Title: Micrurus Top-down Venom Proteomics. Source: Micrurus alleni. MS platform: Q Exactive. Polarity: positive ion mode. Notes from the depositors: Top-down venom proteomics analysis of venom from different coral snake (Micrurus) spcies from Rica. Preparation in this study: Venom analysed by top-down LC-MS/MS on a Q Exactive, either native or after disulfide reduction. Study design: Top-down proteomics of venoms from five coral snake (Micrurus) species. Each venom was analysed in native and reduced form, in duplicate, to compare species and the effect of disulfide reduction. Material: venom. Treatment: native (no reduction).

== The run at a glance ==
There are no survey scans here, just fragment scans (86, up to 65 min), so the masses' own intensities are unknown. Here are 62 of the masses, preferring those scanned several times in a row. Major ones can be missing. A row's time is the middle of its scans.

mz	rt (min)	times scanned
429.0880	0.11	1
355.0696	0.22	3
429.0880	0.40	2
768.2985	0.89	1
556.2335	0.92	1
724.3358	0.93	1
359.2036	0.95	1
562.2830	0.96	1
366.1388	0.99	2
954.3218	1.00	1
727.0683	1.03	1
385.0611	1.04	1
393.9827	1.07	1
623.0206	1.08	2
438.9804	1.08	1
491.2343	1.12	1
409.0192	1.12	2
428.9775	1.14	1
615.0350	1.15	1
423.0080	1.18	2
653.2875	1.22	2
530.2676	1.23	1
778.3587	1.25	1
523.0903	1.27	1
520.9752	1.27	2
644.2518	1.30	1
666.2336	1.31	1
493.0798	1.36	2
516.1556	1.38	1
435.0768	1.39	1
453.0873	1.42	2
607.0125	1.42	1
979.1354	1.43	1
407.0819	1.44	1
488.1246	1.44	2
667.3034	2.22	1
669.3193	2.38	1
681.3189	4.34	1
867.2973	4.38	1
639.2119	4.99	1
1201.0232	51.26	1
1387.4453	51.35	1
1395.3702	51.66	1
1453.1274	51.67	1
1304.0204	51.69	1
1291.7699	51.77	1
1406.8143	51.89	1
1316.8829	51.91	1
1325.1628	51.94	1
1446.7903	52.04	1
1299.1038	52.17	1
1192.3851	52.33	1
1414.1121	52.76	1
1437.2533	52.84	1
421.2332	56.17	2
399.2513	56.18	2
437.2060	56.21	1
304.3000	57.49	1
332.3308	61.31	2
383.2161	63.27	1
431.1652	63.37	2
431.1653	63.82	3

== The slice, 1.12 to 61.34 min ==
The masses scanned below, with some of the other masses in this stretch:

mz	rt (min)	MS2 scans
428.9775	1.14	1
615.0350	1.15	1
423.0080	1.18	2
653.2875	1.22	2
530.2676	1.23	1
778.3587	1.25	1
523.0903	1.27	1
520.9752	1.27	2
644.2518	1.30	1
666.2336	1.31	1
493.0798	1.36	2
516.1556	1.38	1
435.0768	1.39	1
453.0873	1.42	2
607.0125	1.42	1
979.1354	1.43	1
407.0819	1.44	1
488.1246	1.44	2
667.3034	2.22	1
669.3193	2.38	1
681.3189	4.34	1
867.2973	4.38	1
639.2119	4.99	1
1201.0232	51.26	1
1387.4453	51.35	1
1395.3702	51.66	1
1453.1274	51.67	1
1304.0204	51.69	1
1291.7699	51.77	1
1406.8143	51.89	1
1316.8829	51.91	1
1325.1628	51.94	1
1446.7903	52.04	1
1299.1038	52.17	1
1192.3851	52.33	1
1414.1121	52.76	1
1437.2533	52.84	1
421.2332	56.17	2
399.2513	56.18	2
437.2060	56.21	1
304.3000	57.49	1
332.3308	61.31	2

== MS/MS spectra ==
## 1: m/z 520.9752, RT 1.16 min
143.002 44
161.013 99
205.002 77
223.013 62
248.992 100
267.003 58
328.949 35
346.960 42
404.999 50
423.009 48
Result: No formula scored well. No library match.

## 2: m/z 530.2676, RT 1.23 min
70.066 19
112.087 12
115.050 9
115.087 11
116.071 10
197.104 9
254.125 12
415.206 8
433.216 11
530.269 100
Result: Small ions: 116.071 C5H10NO2+, 115.087 C5H11N2O+, 115.050 C4H7N2O2+, 112.087 C5H10N3+, 70.066 C4H8N+. Candidate ion formulas, none certain: C19H40N5O12+ 0.18. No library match.

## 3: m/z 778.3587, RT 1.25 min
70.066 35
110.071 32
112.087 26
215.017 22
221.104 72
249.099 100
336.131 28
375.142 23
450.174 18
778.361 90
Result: Small ions: 112.087 C5H10N3+, 110.071 C5H8N3+, 70.066 C4H8N+. No formula scored well. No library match.

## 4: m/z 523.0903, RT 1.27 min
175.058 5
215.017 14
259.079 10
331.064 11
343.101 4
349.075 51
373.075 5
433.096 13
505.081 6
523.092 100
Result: Level 4: C23H22O12S | [M+H]+.
Peak formulas, by exact mass: m/z 175.058 C11H11S+ | m/z 215.017 C12H7O2S+ | m/z 259.079 C15H15O2S+ | m/z 331.064 C17H15O5S+ | m/z 343.101 C19H19O4S+ | m/z 349.075 C17H17O6S+ | m/z 373.075 C19H17O6S+ | m/z 433.096 C21H21O8S+ (loss of C2H2O4) | m/z 505.081 C23H21O11S+ (loss of H2O) | m/z 523.092 C23H23O12S+ precursor

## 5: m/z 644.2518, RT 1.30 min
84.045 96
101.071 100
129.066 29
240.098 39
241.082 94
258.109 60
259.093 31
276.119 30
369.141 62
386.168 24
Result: Best ion formula, uncertain: C25H38N7O13+.
Peak formulas, by exact mass: m/z 84.045 C4H6NO+ | m/z 101.071 C4H9N2O+ | m/z 129.066 C5H9N2O2+ | m/z 240.098 C10H14N3O4+ | m/z 241.082 C10H13N2O5+ | m/z 258.109 C10H16N3O5+ | m/z 259.093 C10H15N2O6+ | m/z 276.119 C10H18N3O6+ | m/z 369.141 C15H21N4O7+ | m/z 386.168 C15H24N5O7+

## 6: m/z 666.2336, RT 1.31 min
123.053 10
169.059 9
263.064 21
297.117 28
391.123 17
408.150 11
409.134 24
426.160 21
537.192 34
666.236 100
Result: Best ion formula, uncertain: C25H37N7NaO13+.
Peak formulas, by exact mass: m/z 123.053 C4H8N2NaO+ | m/z 169.059 C5H10N2NaO3+ | m/z 263.064 C10H12N2NaO5+ | m/z 537.192 C20H30N6NaO10+ | m/z 666.236 C25H37N7NaO13+ precursor

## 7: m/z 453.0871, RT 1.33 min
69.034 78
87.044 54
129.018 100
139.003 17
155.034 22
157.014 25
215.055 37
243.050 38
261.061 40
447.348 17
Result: Best ion formula, uncertain: C16H21O15+.
Peak formulas, by exact mass: m/z 69.034 C4H5O+ | m/z 87.044 C4H7O2+ | m/z 129.018 C5H5O4+ | m/z 155.034 C7H7O4+ | m/z 157.014 C6H5O5+ | m/z 215.055 C9H11O6+ | m/z 243.050 C10H11O7+ | m/z 261.061 C10H13O8+

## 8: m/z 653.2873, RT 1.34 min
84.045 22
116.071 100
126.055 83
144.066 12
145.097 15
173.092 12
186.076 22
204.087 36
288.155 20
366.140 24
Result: Ion C26H45N4O15+, likely [M+H]+ of C26H44N4O15; structure open.
Candidates for C26H44N4O15 [M+H]+, with the chance of each: 0.18 CC(=O)NC1C(OC(C)C(N)C(=O)NC(C)C(=O)N2CCCC2C(=O)O)OC(CO)C(O)C1OC1OC(CO)C(O)C(O)C1O (in silico) | 0.82 none of these
Peak formulas, by exact mass: m/z 84.045 C4H6NO+ | m/z 116.071 C5H10NO2+ | m/z 126.055 C6H8NO2+ | m/z 144.066 C6H10NO3+ | m/z 145.097 C6H13N2O2+ | m/z 173.092 C7H13N2O3+ | m/z 186.076 C8H12NO4+ | m/z 204.087 C8H14NO5+ | m/z 288.155 C12H22N3O5+ | m/z 366.140 C14H24NO10+

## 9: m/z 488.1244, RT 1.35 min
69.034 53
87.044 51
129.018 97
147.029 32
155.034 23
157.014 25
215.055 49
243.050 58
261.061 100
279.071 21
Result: Ion formula C16H26NO16+; adduct and structure open.
Peak formulas, by exact mass: m/z 69.034 C4H5O+ | m/z 87.044 C4H7O2+ | m/z 129.018 C5H5O4+ | m/z 147.029 C5H7O5+ | m/z 155.034 C7H7O4+ | m/z 157.014 C6H5O5+ | m/z 215.055 C9H11O6+ | m/z 243.050 C10H11O7+ | m/z 261.061 C10H13O8+ | m/z 279.071 C10H15O9+

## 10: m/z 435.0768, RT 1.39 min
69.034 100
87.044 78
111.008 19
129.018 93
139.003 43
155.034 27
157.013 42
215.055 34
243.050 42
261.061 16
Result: Best ion formula, uncertain: C16H19O14+.
Peak formulas, by exact mass: m/z 69.034 C4H5O+ | m/z 87.044 C4H7O2+ | m/z 111.008 C5H3O3+ | m/z 129.018 C5H5O4+ | m/z 155.034 C7H7O4+ | m/z 157.013 C6H5O5+ | m/z 215.055 C9H11O6+ | m/z 243.050 C10H11O7+ | m/z 261.061 C10H13O8+

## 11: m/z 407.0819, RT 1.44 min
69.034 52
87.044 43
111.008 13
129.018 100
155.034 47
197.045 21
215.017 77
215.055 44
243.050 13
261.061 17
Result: Ion C15H19O13+, likely [M+H]+ of C15H18O13; structure open.
Peak formulas, by exact mass: m/z 69.034 C4H5O+ | m/z 87.044 C4H7O2+ | m/z 111.008 C5H3O3+ | m/z 129.018 C5H5O4+ | m/z 155.034 C7H7O4+ | m/z 197.045 C9H9O5+ | m/z 215.055 C9H11O6+ | m/z 243.050 C10H11O7+ | m/z 261.061 C10H13O8+

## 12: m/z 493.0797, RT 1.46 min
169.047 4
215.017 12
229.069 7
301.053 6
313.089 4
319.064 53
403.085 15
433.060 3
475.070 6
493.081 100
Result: Ion C16H22NaO16+, likely [M+Na]+ of C16H22O16; structure open.
Candidates for C16H22O16 [M+Na]+, with the chance of each: 0.18 O=C(O)CC(O)(CC(=O)OCC(O)C(O)COC(=O)CC(O)(CC(=O)O)C(=O)O)C(=O)O (in silico) | 0.03 O=C(O)CC(O)(CC(=O)OCC(O)C(CO)OC(=O)CC(O)(CC(=O)O)C(=O)O)C(=O)O (in silico) | 0.79 none of these
Peak formulas, by exact mass: m/z 169.047 C6H10NaO4+ | m/z 215.017 C6H8NaO7+ | m/z 229.069 C8H14NaO6+ | m/z 301.053 C10H14NaO9+ | m/z 313.089 C12H18NaO8+ | m/z 319.064 C10H16NaO10+ | m/z 403.085 C14H20NaO12+ (loss of C2H2O4) | m/z 433.060 C14H18NaO14+ (loss of C2H4O2) | m/z 475.070 C16H20NaO15+ (loss of H2O) | m/z 493.081 C16H22NaO16+ precursor

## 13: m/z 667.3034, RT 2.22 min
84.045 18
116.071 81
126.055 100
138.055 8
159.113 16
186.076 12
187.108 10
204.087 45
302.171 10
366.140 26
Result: Small ions: 159.113 C7H15N2O2+, 126.055 C6H8NO2+, 116.071 C5H10NO2+, 84.045 C4H6NO+. Candidate ion formulas, none certain: C27H47N4O15+ 0.10. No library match.

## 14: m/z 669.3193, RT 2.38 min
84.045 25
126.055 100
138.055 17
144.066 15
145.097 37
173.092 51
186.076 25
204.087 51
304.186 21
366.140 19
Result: Small ions: 173.092 C7H13N2O3+, 145.097 C6H13N2O2+, 144.066 C6H10NO3+, 126.055 C6H8NO2+, 84.045 C4H6NO+. No formula scored well. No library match.

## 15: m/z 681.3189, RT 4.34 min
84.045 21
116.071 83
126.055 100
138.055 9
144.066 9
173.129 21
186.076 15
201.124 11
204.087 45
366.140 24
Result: Ion C28H49N4O15+, likely [M+H]+ of C28H48N4O15; structure open.
Peak formulas, by exact mass: m/z 84.045 C4H6NO+ | m/z 116.071 C5H10NO2+ | m/z 126.055 C6H8NO2+ | m/z 144.066 C6H10NO3+ | m/z 173.129 C8H17N2O2+ | m/z 186.076 C8H12NO4+ | m/z 201.124 C9H17N2O3+ | m/z 204.087 C8H14NO5+ | m/z 366.140 C14H24NO10+

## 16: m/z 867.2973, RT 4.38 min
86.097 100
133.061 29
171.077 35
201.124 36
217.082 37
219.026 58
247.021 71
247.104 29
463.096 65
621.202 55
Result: Small ions: 171.077 C7H11N2O3+, 86.097 C5H12N+. No formula scored well. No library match.

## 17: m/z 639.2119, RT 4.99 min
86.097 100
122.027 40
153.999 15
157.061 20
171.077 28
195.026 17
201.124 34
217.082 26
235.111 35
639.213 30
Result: Small ions: 171.077 C7H11N2O3+, 157.061 C6H9N2O3+, 86.097 C5H12N+. Candidate ion formulas, none certain: C29H29F2N8O7+ 0.46; C26H30F3N8O8+ 0.46; C31H35N4O9S+ 0.08. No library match.

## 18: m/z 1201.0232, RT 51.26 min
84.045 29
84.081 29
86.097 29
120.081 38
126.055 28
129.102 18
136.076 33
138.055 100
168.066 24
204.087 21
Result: Small ions: 168.066 C8H10NO3+, 136.076 C8H10NO+, 129.102 C6H13N2O+, 126.055 C6H8NO2+, 120.081 C8H10N+, 86.097 C5H12N+, 84.081 C5H10N+, 84.045 C4H6NO+. No formula scored well. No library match.

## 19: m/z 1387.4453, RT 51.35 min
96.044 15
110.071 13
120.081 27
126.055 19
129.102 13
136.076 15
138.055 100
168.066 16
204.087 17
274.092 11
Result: Small ions: 168.066 C8H10NO3+, 136.076 C8H10NO+, 129.102 C6H13N2O+, 126.055 C6H8NO2+, 120.081 C8H10N+, 110.071 C5H8N3+, 96.044 C5H6NO+. No formula scored well. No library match.

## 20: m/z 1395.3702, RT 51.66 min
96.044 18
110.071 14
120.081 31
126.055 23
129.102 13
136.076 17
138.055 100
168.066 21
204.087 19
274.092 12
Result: Small ions: 168.066 C8H10NO3+, 136.076 C8H10NO+, 129.102 C6H13N2O+, 126.055 C6H8NO2+, 120.081 C8H10N+, 110.071 C5H8N3+, 96.044 C5H6NO+. No formula scored well. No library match.

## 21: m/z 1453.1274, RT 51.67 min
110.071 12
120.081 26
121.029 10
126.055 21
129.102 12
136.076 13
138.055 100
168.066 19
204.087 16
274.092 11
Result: Small ions: 168.066 C8H10NO3+, 136.076 C8H10NO+, 129.102 C6H13N2O+, 126.055 C6H8NO2+, 120.081 C8H10N+, 110.071 C5H8N3+. No formula scored well. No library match.

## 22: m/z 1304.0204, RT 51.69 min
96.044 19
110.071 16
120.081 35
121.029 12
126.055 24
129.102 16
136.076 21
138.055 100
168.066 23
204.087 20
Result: Small ions: 168.066 C8H10NO3+, 136.076 C8H10NO+, 129.102 C6H13N2O+, 126.055 C6H8NO2+, 120.081 C8H10N+, 110.071 C5H8N3+, 96.044 C5H6NO+. No formula scored well. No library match.

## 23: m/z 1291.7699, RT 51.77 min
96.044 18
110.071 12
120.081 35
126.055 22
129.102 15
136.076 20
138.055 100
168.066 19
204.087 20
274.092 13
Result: Small ions: 168.066 C8H10NO3+, 136.076 C8H10NO+, 129.102 C6H13N2O+, 126.055 C6H8NO2+, 120.081 C8H10N+, 110.071 C5H8N3+, 96.044 C5H6NO+. No formula scored well. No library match.

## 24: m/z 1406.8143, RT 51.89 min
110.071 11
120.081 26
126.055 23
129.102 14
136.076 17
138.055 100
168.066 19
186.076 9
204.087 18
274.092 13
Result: Best ion formula, uncertain: C69H120N3O26+. Likely class: Sphingolipids.
Peak formulas, by exact mass: m/z 110.071 C5H8N3+ | m/z 120.081 C8H10N+ | m/z 126.055 C6H8NO2+ | m/z 129.102 C6H13N2O+ | m/z 136.076 C8H10NO+ | m/z 168.066 C8H10NO3+ | m/z 186.076 C8H12NO4+ | m/z 204.087 C8H14NO5+ | m/z 274.092 C11H16NO7+

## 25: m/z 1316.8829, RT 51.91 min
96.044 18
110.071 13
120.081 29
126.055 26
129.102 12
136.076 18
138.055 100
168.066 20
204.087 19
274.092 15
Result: Small ions: 168.066 C8H10NO3+, 136.076 C8H10NO+, 129.102 C6H13N2O+, 126.055 C6H8NO2+, 120.081 C8H10N+, 110.071 C5H8N3+, 96.044 C5H6NO+. No formula scored well. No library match.

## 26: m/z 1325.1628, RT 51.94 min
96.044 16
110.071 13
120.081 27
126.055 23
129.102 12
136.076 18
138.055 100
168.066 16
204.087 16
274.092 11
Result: Small ions: 168.066 C8H10NO3+, 136.076 C8H10NO+, 129.102 C6H13N2O+, 126.055 C6H8NO2+, 120.081 C8H10N+, 110.071 C5H8N3+, 96.044 C5H6NO+. No formula scored well. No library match.

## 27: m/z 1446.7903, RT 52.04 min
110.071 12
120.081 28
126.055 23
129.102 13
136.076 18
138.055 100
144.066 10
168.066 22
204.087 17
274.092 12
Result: Small ions: 168.066 C8H10NO3+, 144.066 C6H10NO3+, 136.076 C8H10NO+, 129.102 C6H13N2O+, 126.055 C6H8NO2+, 120.081 C8H10N+, 110.071 C5H8N3+. No formula scored well. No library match.

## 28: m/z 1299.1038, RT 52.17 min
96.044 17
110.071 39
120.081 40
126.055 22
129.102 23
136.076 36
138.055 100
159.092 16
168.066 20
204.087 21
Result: Small ions: 168.066 C8H10NO3+, 159.092 C10H11N2+, 136.076 C8H10NO+, 129.102 C6H13N2O+, 126.055 C6H8NO2+, 120.081 C8H10N+, 110.071 C5H8N3+, 96.044 C5H6NO+. No formula scored well. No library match.

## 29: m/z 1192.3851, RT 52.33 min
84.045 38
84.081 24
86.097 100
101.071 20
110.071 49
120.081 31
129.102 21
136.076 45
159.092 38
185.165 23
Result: Small ions: 159.092 C10H11N2+, 136.076 C8H10NO+, 129.102 C6H13N2O+, 120.081 C8H10N+, 110.071 C5H8N3+, 101.071 C4H9N2O+, 86.097 C5H12N+, 84.081 C5H10N+, 84.045 C4H6NO+. No formula scored well. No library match.

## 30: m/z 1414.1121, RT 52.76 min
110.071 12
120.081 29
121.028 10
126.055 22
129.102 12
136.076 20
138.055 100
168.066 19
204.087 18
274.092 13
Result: Small ions: 168.066 C8H10NO3+, 136.076 C8H10NO+, 129.102 C6H13N2O+, 126.055 C6H8NO2+, 120.081 C8H10N+, 110.071 C5H8N3+. No formula scored well. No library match.

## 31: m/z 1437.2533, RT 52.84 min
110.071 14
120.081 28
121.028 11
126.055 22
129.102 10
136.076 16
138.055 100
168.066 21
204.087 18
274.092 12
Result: Small ions: 168.066 C8H10NO3+, 136.076 C8H10NO+, 129.102 C6H13N2O+, 126.055 C6H8NO2+, 120.081 C8H10N+, 110.071 C5H8N3+. No formula scored well. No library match.

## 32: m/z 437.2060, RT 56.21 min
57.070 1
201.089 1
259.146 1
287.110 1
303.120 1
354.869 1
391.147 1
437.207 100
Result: Ion formula C18H39KO7P+; adduct and structure open. Another ion of the same compound would help confirm this.

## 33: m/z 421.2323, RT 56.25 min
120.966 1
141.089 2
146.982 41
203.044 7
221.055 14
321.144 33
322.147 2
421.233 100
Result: Ion C18H39NaO7P+, likely [M+Na]+ of C18H39O7P; structure open. Likely class: Organic phosphoric acids and derivatives.
Candidates for C18H39O7P [M+Na]+, with the chance of each: 0.17 Tri(butoxyethyl)phosphate, CCCCOCCOP(=O)(OCCOCCCC)OCCOCCCC | 0.83 none of these
Peak formulas, by exact mass: m/z 141.089 C6H14NaO2+ | m/z 146.982 C2H5NaO4P+ | m/z 203.044 C6H13NaO4P+ | m/z 221.055 C6H15NaO5P+ | m/z 321.144 C12H27NaO6P+ | m/z 421.233 C18H39NaO7P+ precursor

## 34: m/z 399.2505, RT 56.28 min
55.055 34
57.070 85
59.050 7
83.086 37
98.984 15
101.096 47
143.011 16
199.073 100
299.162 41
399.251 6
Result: Elutes with scan 33, and together they fit one molecule, C18H39O7P, as [M+Na]+ there and [M+H]+ here. [M+H]+ of C18H39O7P: Tri(butoxyethyl)phosphate, CCCCOCCOP(=O)(OCCOCCCC)OCCOCCCC. Likely class: Organic phosphoric acids and derivatives.
Candidates for C18H39O7P [M+H]+, with the chance of each: 0.97 Tri(butoxyethyl)phosphate, CCCCOCCOP(=O)(OCCOCCCC)OCCOCCCC | 0.03 none of these
Peak formulas, by exact mass: m/z 55.055 C4H7+ | m/z 57.070 C4H9+ (*CCCC) | m/z 59.050 C3H7O+ | m/z 83.086 C6H11+ | m/z 98.984 H4O4P+ | m/z 101.096 C6H13O+ (*CCOCCCC) | m/z 143.011 C2H8O5P+ | m/z 199.073 C6H16O5P+ | m/z 299.162 C12H28O6P+ (*OP(=O)(OCCOCCCC)OCCOCCCC) | m/z 399.251 C18H40O7P+ precursor

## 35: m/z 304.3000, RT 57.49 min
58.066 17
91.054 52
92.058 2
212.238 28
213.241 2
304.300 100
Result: [M]+ of C21H38N: Benzododecinium, CCCCCCCCCCCC[N+](C)(C)Cc1ccccc1, or an isomer much like it.
Peak formulas, by exact mass: m/z 58.066 C3H8N+ | m/z 91.054 C7H7+ | m/z 212.238 C14H30N+ (loss of C7H8) | m/z 304.300 C21H38N+ precursor

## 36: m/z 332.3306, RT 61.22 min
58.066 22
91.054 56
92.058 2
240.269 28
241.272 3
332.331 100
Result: [M]+ of C23H42N: Benzyl-dimethyl-tetradecylammonium, CCCCCCCCCCCCCC[N+](C)(C)Cc1ccccc1, or an isomer much like it.
Peak formulas, by exact mass: m/z 58.066 C3H8N+ | m/z 91.054 C7H7+ | m/z 240.269 C16H34N+ (loss of C7H8) | m/z 332.331 C23H42N+ precursor

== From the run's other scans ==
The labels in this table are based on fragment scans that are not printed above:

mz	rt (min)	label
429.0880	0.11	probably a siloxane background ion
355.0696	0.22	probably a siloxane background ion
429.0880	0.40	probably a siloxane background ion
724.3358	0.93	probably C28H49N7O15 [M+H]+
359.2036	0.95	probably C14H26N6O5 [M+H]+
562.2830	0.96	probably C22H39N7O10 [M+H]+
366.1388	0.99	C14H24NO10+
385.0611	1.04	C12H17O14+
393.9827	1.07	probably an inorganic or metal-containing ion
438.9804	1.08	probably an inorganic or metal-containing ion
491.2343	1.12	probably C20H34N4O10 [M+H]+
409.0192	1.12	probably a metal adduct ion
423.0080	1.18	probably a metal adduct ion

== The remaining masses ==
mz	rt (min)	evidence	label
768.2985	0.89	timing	probably [M+2Na-H]+ of the molecule that gives 724.3358 (C28H49N7O15)
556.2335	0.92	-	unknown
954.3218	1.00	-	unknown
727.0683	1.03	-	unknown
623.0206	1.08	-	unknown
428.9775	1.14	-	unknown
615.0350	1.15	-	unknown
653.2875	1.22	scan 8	probably C26H44N4O15 [M+H]+
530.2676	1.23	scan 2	unknown
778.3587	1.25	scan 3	unknown
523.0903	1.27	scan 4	probably C23H22O12S [M+H]+
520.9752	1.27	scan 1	unknown
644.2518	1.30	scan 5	tentatively C25H38N7O13+
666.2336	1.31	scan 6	tentatively C25H37N7NaO13+
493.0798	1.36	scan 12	probably C16H22O16 [M+Na]+
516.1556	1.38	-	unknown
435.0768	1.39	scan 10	tentatively C16H19O14+
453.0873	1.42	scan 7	tentatively C16H21O15+
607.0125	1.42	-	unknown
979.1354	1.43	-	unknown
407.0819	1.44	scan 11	probably C15H18O13 [M+H]+
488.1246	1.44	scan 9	C16H26NO16+
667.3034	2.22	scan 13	unknown
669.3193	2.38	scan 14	unknown
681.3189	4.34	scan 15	probably C28H48N4O15 [M+H]+
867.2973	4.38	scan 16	unknown
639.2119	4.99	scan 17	unknown
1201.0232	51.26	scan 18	unknown
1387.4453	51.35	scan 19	unknown
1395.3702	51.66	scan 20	unknown
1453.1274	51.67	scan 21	unknown
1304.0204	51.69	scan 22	unknown
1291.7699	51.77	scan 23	unknown
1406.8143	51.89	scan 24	tentatively C69H120N3O26+
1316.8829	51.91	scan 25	unknown
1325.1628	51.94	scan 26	unknown
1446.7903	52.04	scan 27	unknown
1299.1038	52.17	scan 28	unknown
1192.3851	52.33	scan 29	unknown
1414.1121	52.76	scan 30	unknown
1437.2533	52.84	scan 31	unknown
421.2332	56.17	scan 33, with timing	probably [M+Na]+ of the molecule that gives 399.2513 (Tri(butoxyethyl)phosphate), usually a lab contaminant
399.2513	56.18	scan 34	Tri(butoxyethyl)phosphate, C18H39O7P [M+H]+, usually a lab contaminant
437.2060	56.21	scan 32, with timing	probably [M+K]+ of the molecule that gives 399.2513 (Tri(butoxyethyl)phosphate), usually a lab contaminant
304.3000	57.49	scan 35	Benzododecinium or an isomer, C21H38N [M]+, usually a lab contaminant
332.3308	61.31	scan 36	Benzyl-dimethyl-tetradecylammonium or an isomer, C23H42N [M]+, usually a lab contaminant
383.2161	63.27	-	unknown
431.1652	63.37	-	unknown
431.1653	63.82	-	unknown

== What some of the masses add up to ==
- At 0.93 min, 2 masses probably come from one molecule, C28H49N7O15: 724.3358 [M+H]+ and 768.2985 [M+2Na-H]+.
- At 56.18 min, 3 masses probably come from one molecule, Tri(butoxyethyl)phosphate (C18H39O7P), usually a lab contaminant: 399.2513 [M+H]+, 421.2332 [M+Na]+ and 437.2060 [M+K]+.